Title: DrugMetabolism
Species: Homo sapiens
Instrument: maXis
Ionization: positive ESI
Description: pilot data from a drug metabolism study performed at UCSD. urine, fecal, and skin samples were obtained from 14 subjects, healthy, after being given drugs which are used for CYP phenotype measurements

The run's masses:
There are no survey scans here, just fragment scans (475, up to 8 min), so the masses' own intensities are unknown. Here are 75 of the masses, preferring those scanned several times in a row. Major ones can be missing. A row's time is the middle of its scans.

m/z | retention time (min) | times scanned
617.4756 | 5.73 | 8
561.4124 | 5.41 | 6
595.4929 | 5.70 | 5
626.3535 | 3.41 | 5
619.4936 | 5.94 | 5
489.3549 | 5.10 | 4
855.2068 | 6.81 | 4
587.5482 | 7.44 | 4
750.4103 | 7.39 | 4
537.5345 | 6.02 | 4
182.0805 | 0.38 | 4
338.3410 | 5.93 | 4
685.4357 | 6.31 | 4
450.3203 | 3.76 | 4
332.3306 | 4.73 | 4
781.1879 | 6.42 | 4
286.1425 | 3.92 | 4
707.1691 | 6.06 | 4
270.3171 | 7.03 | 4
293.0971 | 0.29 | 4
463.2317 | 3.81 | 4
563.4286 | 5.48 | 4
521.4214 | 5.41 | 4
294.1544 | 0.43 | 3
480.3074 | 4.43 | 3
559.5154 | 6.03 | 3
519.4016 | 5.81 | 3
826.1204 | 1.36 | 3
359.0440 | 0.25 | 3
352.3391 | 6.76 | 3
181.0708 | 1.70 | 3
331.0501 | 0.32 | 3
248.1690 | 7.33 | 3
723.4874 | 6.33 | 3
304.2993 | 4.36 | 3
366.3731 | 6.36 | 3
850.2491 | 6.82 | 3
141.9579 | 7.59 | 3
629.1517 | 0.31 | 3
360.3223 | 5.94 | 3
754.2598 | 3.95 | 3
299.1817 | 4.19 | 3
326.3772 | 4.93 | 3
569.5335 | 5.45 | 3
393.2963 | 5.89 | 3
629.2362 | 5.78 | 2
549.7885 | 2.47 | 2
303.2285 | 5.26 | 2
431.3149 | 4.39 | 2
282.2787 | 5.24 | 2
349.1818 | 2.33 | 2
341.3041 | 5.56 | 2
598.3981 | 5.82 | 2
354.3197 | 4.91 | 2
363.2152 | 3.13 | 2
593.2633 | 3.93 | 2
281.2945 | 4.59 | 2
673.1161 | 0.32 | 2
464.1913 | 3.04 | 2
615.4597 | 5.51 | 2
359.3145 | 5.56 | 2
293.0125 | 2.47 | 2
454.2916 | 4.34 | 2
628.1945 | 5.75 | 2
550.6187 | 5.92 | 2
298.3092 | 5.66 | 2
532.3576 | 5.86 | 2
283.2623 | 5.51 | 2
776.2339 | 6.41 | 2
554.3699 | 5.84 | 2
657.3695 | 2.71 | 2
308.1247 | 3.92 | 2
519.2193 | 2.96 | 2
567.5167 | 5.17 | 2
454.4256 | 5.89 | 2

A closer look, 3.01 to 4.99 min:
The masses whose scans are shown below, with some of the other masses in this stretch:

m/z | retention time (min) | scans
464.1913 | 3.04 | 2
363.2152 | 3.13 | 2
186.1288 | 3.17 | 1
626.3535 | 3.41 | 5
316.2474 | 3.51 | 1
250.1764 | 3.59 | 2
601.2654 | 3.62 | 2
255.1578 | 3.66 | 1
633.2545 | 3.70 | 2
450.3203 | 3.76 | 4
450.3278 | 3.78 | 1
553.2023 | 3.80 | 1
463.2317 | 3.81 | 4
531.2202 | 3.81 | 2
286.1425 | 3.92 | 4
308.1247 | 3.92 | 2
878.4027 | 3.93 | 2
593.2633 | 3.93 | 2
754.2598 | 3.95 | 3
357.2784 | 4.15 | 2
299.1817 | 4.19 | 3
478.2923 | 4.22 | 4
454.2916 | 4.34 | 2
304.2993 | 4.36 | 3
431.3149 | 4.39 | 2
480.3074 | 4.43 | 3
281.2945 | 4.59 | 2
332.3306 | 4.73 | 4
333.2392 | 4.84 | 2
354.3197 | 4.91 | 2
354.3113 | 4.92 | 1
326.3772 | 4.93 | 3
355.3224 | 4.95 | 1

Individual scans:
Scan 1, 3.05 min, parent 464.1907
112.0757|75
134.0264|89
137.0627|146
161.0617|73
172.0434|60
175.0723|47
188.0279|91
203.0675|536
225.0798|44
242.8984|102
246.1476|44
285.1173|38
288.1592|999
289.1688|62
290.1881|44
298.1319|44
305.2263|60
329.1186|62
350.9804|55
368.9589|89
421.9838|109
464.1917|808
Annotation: C23H30NO9+; most likely C23H29NO9 as [M+H]+. No structure assigned. Likely class: Organooxygen compounds.
Fragment ions: 464.1917 C23H30NO9+ (precursor); 290.1881 C21H24N+ loss of C2H6O9; 288.1592 C17H22NO3+ loss of C6H8O6; 246.1476 C15H20NO2+; 203.0675 C12H11O3+; 172.0434 C3H10NO7+; 112.0757 C6H10NO+
Chance of each structure for C23H29NO9 [M+H]+: 0.21 COc1cc(C=CC=CC(=O)N2CCCCC2)ccc1OC1OC(C(=O)O)C(O)C(O)C1O (in silico); 0.03 COc1ccc(C=CC=CC(=O)N2CCCCC2)cc1OC1OC(C(=O)O)C(O)C(O)C1O (in silico); 0.76 not listed

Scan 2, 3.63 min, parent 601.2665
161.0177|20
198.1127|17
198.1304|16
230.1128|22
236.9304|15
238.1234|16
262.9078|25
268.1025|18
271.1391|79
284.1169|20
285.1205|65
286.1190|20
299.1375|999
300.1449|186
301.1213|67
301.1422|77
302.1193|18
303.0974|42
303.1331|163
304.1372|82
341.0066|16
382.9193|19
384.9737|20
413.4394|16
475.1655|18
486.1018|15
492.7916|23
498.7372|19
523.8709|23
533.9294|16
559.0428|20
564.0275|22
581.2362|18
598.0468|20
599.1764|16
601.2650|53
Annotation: Composition C33H37N4O7+; not identified further. Likely class: Tetrapyrroles and derivatives.
Fragment ions: 601.2650 C33H37N4O7+ (precursor); 304.1372 C13H22NO7+; 303.1331 C16H19N2O4+; 301.1213 C21H17O2+; 300.1449 C14H22NO6+; 299.1375 C17H19N2O3+; 271.1391 C11H19N4O4+

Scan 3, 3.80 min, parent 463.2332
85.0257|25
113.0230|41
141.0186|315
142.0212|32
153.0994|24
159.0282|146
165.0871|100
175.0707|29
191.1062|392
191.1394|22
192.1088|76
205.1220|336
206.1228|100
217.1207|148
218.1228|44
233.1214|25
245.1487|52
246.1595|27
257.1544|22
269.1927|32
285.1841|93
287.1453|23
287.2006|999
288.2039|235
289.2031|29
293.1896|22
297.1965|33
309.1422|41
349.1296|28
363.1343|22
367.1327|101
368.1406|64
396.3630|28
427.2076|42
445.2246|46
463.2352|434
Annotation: Composition C25H35O8+; not identified further.
Fragment ions: 463.2352 C25H35O8+ (precursor); 445.2246 C25H33O7+ loss of H2O; 427.2076 C25H31O6+ loss of 2 H2O; 287.2006 C19H27O2+ loss of C6H8O6; 285.1841 C19H25O2+ loss of C6H10O6; 217.1207 C14H17O2+; 205.1220 C13H17O2+; 191.1062 C12H15O2+; 159.0282 C6H7O5+; 141.0186 C6H5O4+; 113.0230 C5H5O3+

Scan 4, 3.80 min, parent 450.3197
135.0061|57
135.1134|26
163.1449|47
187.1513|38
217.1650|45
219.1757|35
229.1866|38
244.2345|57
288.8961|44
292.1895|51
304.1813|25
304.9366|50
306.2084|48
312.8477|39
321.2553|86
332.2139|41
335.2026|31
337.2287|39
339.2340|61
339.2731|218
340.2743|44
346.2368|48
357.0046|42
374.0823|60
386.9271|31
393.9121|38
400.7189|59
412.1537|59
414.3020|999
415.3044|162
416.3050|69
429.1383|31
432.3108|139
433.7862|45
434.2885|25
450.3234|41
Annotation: Tentative: glycodeoxycholic acid (C26H43NO5, [M+H]+), CC(CCC(=O)NCC(=O)O)C1CCC2C3CCC4CC(O)CCC4(C)C3CC(O)C12C, or a close isomer. The spectrum does not separate it from Glycohyodeoxycholic acid (CC(CCC(=O)NCC(=O)O)C1CCC2C3CC(O)C4CC(O)CCC4(C)C3CCC12C). (Lipids and lipid-like molecules / Steroids and steroid derivatives).
Fragment ions: 450.3234 C26H44NO5+ (precursor); 432.3108 C26H42NO4+ loss of H2O; 414.3020 C26H40NO3+ loss of 2 H2O; 321.2553 C24H33+

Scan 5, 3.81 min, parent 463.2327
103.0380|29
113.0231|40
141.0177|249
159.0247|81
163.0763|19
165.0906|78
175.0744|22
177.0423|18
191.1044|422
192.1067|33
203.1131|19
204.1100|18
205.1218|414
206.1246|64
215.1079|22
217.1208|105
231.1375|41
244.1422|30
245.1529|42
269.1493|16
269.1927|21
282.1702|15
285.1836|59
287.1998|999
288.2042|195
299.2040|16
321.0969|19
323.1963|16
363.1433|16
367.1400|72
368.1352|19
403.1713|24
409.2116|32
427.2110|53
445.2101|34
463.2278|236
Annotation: Composition C25H35O8+; not identified further.
Fragment ions: 463.2278 C25H35O8+ (precursor); 427.2110 C25H31O6+ loss of 2 H2O; 367.1400 C18H23O8+ loss of C7H12; 287.1998 C19H27O2+ loss of C6H8O6; 285.1836 C19H25O2+ loss of C6H10O6; 245.1529 C16H21O2+; 231.1375 C15H19O2+; 217.1208 C14H17O2+; 205.1218 C13H17O2+; 191.1044 C12H15O2+; 165.0906 C10H13O2+; 141.0177 C6H5O4+

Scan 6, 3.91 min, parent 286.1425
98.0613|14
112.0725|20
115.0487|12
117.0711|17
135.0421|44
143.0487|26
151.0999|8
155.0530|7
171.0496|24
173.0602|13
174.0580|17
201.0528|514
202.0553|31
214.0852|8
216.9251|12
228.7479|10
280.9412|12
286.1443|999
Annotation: Level 2: Piperine | C17H19NO3 | [M+H]+ | O=C(C=CC=Cc1ccc2c(c1)OCO2)N1CCCCC1 Isomers are not excluded. (Alkaloids and derivatives).
Fragment ions: 286.1443 C17H20NO3+ (precursor); 201.0528 C12H9O3+ (piece *C(=O)C=CC=Cc1ccc2c(c1)OCO2); 173.0602 C11H9O2+ (piece *C=CC=Cc1ccc2c(c1)OCO2); 143.0487 C10H7O+ loss of C7H13NO2; 135.0421 C8H7O2+ loss of C9H13NO

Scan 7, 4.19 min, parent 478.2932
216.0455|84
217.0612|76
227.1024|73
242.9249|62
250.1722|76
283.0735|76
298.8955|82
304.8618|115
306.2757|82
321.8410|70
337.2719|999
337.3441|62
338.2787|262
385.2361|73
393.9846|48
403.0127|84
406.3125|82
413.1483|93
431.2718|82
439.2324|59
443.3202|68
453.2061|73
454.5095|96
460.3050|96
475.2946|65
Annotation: Level 3: LPE 18:2 | C23H44NO7P | [M+H]+.
Fragment ions: 338.2787 C17H41NO3P+ loss of C6H4O4; 337.2719 C21H37O3+ loss of C2H8NO4P; 306.2757 C20H36NO+ loss of C3H9O6P; 227.1024 C8H20O5P+; 217.0612 C9H14O4P+

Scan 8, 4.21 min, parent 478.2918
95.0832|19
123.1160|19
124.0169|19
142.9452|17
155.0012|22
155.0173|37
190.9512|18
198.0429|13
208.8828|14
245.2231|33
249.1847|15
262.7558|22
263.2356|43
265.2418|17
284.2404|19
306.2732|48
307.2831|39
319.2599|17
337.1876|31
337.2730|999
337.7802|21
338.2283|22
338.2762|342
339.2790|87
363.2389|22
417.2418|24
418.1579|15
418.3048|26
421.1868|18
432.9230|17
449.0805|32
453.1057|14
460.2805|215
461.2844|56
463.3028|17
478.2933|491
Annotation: Lipid: LPE 18:2 (C23H44NO7P, [M+H]+).
Fragment ions: 478.2933 C23H45NO7P+ (precursor); 460.2805 C23H43NO6P+ loss of H2O; 337.2730 C21H37O3+ loss of C2H8NO4P; 263.2356 C18H31O+

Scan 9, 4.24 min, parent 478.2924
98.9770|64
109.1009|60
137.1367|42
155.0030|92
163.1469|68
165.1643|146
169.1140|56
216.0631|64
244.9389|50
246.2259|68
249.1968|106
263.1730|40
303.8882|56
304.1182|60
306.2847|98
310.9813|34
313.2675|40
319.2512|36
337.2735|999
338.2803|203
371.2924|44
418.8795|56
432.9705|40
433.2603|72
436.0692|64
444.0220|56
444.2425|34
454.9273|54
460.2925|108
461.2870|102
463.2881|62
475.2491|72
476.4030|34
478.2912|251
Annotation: lysophosphatidylethanolamine; LPE 18:2; C23H44NO7P; [M+H]+. Double-bond position and branching are not determined.
Fragment ions: 478.2912 C23H45NO7P+ (precursor); 338.2803 C17H41NO3P+ loss of C6H4O4; 337.2735 C21H37O3+ loss of C2H8NO4P; 165.1643 C12H21+; 163.1469 C12H19+; 109.1009 C8H13+

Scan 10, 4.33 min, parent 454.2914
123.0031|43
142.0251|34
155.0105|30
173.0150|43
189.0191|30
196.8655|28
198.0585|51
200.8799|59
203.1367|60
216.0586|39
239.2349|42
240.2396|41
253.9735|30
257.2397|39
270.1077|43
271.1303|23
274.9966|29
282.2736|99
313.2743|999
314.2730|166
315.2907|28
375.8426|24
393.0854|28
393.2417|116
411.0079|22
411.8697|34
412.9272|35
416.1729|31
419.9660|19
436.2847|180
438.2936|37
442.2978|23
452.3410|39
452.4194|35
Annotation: LPE 16:0, C21H44NO7P, [M+H]+; lysophosphatidylethanolamine by its class-specific fragments. The spectrum gives chain length, not branching or attachment site.
Fragment ions: 436.2847 C21H43NO6P+ loss of H2O; 393.2417 C19H38O6P+ loss of C2H7NO; 313.2743 C19H37O3+ loss of C2H8NO4P; 270.1077 C9H21NO6P+ loss of C12H24O; 239.2349 C16H31O+

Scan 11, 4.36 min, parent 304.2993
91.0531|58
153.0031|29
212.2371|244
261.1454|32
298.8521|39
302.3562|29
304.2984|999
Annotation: Composition C21H38N+; not identified further. Likely class: Benzene and substituted derivatives.
Fragment ions: 304.2984 C21H38N+ (precursor); 212.2371 C14H30N+ loss of C7H8; 91.0531 C7H7+

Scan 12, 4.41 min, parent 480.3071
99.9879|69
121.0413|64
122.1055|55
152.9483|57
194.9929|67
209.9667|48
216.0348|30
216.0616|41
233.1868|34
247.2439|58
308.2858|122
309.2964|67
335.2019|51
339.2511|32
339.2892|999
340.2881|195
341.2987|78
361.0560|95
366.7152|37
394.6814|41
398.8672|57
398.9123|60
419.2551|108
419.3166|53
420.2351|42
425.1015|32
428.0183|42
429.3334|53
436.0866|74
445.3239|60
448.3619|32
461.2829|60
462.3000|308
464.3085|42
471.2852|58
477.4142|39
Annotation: [M+H]+ of LPE 18:1, C23H46NO7P (rule-based lipid annotation).
Fragment ions: 462.3000 C23H45NO6P+ loss of H2O; 419.2551 C21H40O6P+ loss of C2H7NO; 339.2892 C21H39O3+ loss of C2H8NO4P; 216.0616 C5H15NO6P+

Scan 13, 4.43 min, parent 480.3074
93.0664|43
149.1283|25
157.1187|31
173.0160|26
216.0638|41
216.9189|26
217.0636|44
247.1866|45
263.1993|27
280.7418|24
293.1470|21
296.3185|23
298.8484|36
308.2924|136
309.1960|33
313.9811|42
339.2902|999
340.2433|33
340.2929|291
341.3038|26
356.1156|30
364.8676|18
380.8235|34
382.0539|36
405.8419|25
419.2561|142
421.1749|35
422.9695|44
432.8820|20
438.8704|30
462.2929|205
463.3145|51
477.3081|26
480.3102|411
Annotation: Fragments are those of a lysophosphatidylethanolamine. Mass fits LPE 18:1, C23H46NO7P, as [M+H]+.
Fragment ions: 480.3102 C23H47NO7P+ (precursor); 462.2929 C23H45NO6P+ loss of H2O; 419.2561 C21H40O6P+ loss of C2H7NO; 339.2902 C21H39O3+ loss of C2H8NO4P; 308.2924 C20H38NO+ loss of C3H9O6P

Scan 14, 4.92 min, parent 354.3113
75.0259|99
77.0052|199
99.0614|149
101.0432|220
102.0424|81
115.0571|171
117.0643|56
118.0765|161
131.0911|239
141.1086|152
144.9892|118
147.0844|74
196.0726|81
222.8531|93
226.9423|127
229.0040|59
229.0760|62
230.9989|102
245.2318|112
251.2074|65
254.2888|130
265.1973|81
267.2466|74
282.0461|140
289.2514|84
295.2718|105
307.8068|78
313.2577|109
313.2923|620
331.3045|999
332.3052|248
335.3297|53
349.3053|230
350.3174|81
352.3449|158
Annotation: Ion formula probably C23H41NNa+. This ion alone may not settle the call. Much of the strong signal is not assigned to this ion.

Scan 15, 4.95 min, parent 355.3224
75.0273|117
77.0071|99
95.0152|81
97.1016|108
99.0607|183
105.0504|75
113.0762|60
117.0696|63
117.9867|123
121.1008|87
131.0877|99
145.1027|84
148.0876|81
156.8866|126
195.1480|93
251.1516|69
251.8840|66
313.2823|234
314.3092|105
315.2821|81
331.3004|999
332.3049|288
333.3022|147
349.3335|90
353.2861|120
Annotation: Small ions: 121.1008 C9H13+, 117.0696 C9H9+, 97.1016 C7H13+. No confident formula. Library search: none.

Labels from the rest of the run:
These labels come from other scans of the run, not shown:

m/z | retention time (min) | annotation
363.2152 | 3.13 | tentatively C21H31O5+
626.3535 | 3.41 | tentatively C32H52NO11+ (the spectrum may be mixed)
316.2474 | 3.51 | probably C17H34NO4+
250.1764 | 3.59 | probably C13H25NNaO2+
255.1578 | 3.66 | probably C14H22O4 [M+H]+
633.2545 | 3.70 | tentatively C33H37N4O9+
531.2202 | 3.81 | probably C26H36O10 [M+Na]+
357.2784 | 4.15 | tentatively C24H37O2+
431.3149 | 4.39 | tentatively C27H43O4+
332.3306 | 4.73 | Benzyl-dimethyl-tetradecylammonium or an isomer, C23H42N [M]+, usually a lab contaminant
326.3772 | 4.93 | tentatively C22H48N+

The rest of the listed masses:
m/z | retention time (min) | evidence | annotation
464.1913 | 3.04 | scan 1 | probably C23H29NO9 [M+H]+
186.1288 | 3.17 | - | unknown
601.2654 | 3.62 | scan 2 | C33H37N4O7+
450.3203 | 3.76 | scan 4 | tentatively glycodeoxycholic acid or an isomer, C26H43NO5 [M+H]+
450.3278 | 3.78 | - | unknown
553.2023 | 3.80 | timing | probably [M+2Na-H]+ of the molecule that gives 531.2202 (C26H36O10)
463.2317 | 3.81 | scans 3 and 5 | C25H35O8+
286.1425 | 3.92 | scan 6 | putatively Piperine, C17H19NO3 [M+H]+
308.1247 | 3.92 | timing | probably [M+Na]+ of the molecule that gives 286.1425 (putatively Piperine)
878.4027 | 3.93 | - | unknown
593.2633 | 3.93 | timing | probably [2M+Na]+ of the molecule that gives 286.1425 (putatively Piperine)
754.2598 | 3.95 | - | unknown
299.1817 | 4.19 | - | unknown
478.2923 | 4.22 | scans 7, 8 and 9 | LPE 18:2, C23H44NO7P [M+H]+
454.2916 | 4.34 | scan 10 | LPE 16:0, C21H44NO7P [M+H]+
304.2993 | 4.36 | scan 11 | C21H38N+
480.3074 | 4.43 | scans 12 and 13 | LPE 18:1, C23H46NO7P [M+H]+
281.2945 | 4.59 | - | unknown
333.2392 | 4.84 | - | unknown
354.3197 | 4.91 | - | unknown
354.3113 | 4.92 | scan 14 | tentatively C23H41NNa+ (the spectrum may be mixed)
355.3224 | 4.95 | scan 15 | unknown

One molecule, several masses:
- At 3.81 min, 2 masses probably come from one molecule, C26H36O10: 531.2202 [M+Na]+ and 553.2023 [M+2Na-H]+.
- At 3.92 min, 3 masses probably come from one molecule, putatively Piperine (C17H19NO3): 286.1425 [M+H]+, 308.1247 [M+Na]+ and 593.2633 [2M+Na]+.